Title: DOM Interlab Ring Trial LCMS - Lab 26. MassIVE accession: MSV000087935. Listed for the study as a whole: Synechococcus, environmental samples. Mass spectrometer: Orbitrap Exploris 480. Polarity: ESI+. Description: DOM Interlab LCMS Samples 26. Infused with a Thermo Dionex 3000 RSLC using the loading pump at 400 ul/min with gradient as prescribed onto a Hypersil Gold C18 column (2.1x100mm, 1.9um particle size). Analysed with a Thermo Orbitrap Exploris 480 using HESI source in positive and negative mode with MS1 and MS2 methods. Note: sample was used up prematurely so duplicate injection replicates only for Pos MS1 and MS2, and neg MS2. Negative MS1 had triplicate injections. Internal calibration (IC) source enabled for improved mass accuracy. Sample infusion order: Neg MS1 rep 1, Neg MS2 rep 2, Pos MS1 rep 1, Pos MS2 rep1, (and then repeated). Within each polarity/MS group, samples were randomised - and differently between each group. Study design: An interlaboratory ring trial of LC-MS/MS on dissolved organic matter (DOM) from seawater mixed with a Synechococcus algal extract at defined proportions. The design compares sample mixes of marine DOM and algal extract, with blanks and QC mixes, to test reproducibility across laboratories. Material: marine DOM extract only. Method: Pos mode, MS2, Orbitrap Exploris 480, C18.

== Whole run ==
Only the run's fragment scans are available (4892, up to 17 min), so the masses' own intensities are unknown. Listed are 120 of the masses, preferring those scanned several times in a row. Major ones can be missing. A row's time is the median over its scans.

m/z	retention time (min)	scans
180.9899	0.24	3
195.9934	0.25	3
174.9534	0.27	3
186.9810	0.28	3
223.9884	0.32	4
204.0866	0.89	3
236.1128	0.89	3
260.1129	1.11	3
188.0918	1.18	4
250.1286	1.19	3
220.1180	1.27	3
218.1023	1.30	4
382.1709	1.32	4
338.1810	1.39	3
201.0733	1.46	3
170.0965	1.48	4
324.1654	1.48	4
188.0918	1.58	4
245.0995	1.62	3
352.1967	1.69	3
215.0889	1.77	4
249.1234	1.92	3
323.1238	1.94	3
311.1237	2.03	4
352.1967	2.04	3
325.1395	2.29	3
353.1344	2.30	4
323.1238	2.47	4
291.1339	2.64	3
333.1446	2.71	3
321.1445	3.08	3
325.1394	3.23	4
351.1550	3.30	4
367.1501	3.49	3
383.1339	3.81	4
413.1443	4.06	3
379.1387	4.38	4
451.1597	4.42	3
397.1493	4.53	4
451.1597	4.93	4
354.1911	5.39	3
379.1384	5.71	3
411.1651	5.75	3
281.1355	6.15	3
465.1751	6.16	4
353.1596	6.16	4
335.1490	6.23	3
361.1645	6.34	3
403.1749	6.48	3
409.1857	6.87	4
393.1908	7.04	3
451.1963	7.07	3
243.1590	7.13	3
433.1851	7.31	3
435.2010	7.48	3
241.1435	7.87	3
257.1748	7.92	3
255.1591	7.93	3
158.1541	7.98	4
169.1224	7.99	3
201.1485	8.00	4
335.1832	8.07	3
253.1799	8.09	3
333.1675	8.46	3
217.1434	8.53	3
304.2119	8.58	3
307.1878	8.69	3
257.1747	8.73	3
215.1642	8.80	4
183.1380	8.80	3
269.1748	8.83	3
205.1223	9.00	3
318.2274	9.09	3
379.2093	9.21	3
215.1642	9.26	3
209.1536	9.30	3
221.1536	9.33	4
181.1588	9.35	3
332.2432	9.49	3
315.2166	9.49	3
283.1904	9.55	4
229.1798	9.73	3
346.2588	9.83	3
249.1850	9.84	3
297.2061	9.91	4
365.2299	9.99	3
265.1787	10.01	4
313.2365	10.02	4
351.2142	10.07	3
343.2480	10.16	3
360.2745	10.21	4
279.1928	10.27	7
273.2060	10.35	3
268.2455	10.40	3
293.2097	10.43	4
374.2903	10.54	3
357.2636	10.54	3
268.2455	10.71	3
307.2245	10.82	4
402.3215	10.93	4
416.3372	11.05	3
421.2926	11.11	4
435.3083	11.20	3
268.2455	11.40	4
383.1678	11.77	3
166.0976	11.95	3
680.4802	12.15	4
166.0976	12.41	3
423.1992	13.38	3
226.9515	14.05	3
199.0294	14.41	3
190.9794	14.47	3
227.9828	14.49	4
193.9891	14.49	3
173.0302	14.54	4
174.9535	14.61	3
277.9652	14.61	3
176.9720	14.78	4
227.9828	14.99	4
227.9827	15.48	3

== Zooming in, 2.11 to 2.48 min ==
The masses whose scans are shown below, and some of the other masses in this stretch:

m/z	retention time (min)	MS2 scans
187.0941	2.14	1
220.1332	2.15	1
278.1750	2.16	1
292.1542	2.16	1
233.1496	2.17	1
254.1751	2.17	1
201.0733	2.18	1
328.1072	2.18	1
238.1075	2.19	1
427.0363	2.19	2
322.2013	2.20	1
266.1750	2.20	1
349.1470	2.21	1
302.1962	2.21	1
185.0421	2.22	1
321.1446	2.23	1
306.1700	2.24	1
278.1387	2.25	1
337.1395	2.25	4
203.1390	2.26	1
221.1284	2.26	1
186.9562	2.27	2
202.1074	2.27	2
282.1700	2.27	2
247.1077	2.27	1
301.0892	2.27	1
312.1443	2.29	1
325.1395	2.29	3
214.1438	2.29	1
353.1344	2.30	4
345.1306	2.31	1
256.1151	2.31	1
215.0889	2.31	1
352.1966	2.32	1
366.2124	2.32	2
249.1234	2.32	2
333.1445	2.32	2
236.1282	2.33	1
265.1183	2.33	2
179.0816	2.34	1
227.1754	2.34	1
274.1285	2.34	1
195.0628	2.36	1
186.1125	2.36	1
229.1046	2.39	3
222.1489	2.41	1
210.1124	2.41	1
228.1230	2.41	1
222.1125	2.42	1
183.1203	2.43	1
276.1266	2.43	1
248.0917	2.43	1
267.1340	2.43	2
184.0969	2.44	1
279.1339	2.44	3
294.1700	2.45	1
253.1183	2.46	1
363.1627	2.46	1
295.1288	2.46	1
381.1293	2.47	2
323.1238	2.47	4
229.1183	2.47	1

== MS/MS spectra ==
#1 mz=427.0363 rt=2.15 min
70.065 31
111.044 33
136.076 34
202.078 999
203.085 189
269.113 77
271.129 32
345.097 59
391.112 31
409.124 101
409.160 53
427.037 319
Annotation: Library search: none. Formula candidates: C17H16ClN2O7S+ 0.44.

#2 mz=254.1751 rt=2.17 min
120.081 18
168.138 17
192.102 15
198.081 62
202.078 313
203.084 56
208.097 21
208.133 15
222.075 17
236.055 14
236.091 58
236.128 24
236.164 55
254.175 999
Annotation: Ion formula probably C14H24NO3+. The call may need more than this one scan.

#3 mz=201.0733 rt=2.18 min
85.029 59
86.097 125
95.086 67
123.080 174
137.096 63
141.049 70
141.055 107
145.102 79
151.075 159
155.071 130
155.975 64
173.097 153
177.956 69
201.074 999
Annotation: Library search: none. No confident formula.

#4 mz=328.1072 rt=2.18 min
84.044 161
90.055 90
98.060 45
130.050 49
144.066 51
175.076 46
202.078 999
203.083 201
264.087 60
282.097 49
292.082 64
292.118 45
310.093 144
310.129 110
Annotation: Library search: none. Formula candidates: C20H14N3O2+ 0.11. By mass alone: 144.066 C6H10NO3+, 90.055 C3H8NO2+, 84.044 C4H6NO+.

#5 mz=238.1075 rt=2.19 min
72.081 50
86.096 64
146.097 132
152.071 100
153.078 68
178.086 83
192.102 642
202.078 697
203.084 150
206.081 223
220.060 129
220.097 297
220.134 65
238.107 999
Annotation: Ion formula C12H16NO4+; adduct and structure open. Estimated probability 0.99.
Assigned peaks: 72.081 = C4H10N+ | 86.096 = C5H12N+ | 146.097 = C10H12N+ loss of C2H4O4 | 152.071 = C8H10NO2+ loss of C4H6O2 | 178.086 = C10H12NO2+ loss of C2H4O2 | 192.102 = C11H14NO2+ loss of CH2O2 | 206.081 = C11H12NO3+ loss of CH4O | 220.097 = C12H14NO3+ loss of H2O | 238.107 = precursor

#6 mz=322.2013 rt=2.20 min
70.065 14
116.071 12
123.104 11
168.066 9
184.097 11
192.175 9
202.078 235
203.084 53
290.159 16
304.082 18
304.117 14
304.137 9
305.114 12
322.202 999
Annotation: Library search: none. No confident formula. By mass alone: 116.071 C5H10NO2+, 70.065 C4H8N+.

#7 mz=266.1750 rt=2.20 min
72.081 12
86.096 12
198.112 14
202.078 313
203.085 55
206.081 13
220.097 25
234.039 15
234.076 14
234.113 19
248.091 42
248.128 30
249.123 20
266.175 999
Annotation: Ion formula probably C15H24NO3+. The call may need more than this one scan.

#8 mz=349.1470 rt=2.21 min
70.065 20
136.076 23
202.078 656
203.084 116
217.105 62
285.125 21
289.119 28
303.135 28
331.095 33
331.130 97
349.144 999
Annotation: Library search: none. Formula candidates: C19H25O4S+ 0.17.

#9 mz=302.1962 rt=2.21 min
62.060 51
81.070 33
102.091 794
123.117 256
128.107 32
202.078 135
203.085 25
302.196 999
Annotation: [M+H]+ of C15H27NO5; best candidate, uncertain: CC1(C)CC(OC(=O)CCC(=O)O)CC(C)(C)N1CCO. Estimated probability 0.64.
Assigned peaks: 62.060 = C2H8NO+ | 81.070 = C6H9+ | 102.091 = C5H12NO+ | 123.117 = C9H15+ | 128.107 = C7H14NO+ | 302.196 = precursor
Possible structures for C15H27NO5 [M+H]+ (probability): CC1(C)CC(OC(=O)CCC(=O)O)CC(C)(C)N1CCO 64% | CC1(C)CC(O)CC(C)(C)N1CCOC(=O)CCC(=O)O 5% | CCON1C(C)(C)CC(OC(=O)CCC(=O)O)CC1(C)C 4% | CC(O)N1C(C)(C)CC(OC(=O)CCC(=O)O)CC1(C)C 3% | not listed 24%

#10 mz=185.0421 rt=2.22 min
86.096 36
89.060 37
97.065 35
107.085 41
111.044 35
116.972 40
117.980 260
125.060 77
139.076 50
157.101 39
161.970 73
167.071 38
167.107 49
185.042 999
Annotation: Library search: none. No confident formula. By mass alone: 89.060 C4H9O2+.

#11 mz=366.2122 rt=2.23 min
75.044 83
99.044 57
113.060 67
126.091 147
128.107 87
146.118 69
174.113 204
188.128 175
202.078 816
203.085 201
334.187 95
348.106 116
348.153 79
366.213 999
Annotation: Ion formula probably C16H32NO8+. A better scan would help confirm this.

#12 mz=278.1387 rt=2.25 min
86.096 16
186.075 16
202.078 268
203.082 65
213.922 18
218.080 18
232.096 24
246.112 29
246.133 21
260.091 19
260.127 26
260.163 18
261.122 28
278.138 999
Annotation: Ion formula probably C15H20NO4+. The call may need more than this one scan.

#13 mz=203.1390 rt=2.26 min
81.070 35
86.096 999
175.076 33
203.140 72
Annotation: Likely formula C9H18N2O3 ([M+H]+, ion C9H19N2O3+). Estimated probability 0.77.
Assigned peaks: 86.096 = C5H12N+ | 203.140 = precursor
Possible structures for C9H18N2O3 [M+H]+ (probability): Leu-ala, CC(C)CC(N)C(=O)NC(C)C(=O)O 43% | Ala-Leu, CC(C)CC(NC(=O)C(C)N)C(=O)O 4% | not listed 53%

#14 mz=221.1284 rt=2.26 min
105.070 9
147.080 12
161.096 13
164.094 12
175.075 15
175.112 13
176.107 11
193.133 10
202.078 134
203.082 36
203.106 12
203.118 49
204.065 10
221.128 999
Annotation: Likely formula C12H16N2O2 ([M+H]+, ion C12H17N2O2+).

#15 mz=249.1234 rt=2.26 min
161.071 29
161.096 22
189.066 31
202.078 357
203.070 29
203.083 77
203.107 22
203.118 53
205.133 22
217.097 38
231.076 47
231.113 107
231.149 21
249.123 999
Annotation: Ion formula probably C13H17N2O3+.

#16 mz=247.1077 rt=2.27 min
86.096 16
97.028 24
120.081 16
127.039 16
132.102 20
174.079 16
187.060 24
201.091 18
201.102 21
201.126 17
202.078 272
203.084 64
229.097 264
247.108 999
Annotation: Ion formula probably C13H15N2O3+.

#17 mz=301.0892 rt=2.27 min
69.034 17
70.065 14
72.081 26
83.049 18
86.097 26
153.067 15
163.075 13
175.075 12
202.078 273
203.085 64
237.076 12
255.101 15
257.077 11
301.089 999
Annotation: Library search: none. Formula candidates: C17H17O3S+ 0.26. By mass alone: 86.097 C5H12N+, 83.049 C5H7O+, 72.081 C4H10N+, 70.065 C4H8N+, 69.034 C4H5O+.

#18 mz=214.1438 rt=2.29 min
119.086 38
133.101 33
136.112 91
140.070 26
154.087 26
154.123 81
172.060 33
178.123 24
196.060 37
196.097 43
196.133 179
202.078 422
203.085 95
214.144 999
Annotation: Likely formula C11H19NO3 ([M+H]+, ion C11H20NO3+).

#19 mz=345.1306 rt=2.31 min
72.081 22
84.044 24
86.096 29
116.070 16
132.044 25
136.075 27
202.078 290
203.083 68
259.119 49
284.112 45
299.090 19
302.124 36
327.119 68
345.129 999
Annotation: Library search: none. No confident formula. Neutral losses: H2O to 327.119, HNCO to 302.124. By mass alone: 136.075 C8H10NO+, 116.070 C5H10NO2+, 86.096 C5H12N+, 84.044 C4H6NO+, 72.081 C4H10N+.

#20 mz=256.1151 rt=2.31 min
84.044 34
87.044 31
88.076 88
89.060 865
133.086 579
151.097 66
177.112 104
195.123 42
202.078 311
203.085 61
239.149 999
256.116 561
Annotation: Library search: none. No confident formula. By mass alone: 151.097 C6H15O4+, 133.086 C6H13O3+, 89.060 C4H9O2+, 88.076 C4H10NO+.

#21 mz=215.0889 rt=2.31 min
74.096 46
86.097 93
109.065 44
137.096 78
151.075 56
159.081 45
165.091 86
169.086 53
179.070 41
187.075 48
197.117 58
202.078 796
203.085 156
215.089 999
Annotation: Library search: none. No confident formula.

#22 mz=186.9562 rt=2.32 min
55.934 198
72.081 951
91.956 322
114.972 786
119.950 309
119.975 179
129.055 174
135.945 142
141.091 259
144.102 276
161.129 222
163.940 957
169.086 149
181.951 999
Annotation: Likely inorganic or metal-containing ion. A better scan would help confirm this. Estimated probability 0.78.

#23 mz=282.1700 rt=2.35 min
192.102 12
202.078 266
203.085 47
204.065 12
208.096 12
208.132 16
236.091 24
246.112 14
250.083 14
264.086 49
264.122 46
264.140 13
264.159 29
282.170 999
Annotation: Ion formula probably C15H24NO4+. The call may need more than this one scan.

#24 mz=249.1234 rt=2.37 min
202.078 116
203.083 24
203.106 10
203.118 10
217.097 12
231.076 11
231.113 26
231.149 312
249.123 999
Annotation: Ion formula probably C13H17N2O3+. This ion alone may not settle the call.

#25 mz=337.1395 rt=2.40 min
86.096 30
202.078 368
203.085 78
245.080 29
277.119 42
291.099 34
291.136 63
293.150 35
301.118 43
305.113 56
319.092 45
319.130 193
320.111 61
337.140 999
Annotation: Ion formula probably C16H21N2O6+. A better scan would help confirm this.

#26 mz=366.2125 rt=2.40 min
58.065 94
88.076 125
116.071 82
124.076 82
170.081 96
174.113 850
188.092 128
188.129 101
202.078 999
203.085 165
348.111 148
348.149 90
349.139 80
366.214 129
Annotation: Likely formula C16H31NO8 ([M+H]+, ion C16H32NO8+).

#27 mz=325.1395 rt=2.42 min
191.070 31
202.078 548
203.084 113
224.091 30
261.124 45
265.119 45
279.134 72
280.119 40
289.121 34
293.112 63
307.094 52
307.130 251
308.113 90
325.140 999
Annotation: Ion formula C15H21N2O6+; adduct and structure open. A better scan would help confirm this.

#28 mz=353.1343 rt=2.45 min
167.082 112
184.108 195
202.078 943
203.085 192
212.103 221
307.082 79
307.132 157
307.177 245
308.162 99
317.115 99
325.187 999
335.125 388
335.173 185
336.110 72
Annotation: Ion formula probably C16H21N2O7+. The call may need more than this one scan.

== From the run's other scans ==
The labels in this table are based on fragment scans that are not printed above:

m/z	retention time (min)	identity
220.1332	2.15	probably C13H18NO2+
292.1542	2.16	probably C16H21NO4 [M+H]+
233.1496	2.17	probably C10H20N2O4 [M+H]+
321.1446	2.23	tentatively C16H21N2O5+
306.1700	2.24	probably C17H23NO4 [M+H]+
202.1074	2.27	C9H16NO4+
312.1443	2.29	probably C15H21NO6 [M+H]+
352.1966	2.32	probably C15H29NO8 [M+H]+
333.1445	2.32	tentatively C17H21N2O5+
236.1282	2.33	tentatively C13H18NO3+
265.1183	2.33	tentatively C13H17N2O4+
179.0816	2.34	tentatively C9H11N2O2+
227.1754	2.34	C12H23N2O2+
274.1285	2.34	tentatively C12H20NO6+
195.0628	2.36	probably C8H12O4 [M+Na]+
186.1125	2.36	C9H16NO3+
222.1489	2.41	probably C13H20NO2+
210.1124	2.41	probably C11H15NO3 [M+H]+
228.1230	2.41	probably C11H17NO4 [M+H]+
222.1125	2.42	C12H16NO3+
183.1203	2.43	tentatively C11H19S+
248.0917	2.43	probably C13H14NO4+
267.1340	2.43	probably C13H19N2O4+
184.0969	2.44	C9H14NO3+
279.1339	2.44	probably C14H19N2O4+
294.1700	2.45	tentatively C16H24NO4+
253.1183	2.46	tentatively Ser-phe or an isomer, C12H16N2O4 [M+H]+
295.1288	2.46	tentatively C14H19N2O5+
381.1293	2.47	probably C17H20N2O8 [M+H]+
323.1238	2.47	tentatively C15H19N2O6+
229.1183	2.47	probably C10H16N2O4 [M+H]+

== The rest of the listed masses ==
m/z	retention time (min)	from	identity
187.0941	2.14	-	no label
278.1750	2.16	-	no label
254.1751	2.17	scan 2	tentatively C14H24NO3+
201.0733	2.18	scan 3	no label
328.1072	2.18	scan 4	no label
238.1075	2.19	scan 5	C12H16NO4+
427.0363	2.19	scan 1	no label
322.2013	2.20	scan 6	no label
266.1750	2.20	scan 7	tentatively C15H24NO3+
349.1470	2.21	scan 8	no label
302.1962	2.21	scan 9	tentatively CC1(C)CC(OC(=O)CCC(=O)O)CC(C)(C)N1CCO, C15H27NO5 [M+H]+, usually a lab contaminant
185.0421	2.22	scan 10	no label
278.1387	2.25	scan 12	tentatively C15H20NO4+
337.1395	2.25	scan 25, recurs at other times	tentatively C16H21N2O6+ (perhaps background, or a peak's tail)
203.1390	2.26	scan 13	probably C9H18N2O3 [M+H]+
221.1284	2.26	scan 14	probably C12H16N2O2 [M+H]+
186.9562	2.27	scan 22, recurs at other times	probably an inorganic or metal-containing ion (perhaps background, or a peak's tail)
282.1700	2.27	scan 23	tentatively C15H24NO4+
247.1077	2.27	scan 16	tentatively C13H15N2O3+
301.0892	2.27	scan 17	no label
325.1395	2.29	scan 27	probably C15H21N2O6+
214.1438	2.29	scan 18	probably C11H19NO3 [M+H]+
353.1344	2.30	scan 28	tentatively C16H21N2O7+
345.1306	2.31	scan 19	no label
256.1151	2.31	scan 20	no label
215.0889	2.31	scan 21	no label
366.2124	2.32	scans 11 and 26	probably C16H31NO8 [M+H]+
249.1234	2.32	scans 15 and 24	tentatively C13H17N2O3+
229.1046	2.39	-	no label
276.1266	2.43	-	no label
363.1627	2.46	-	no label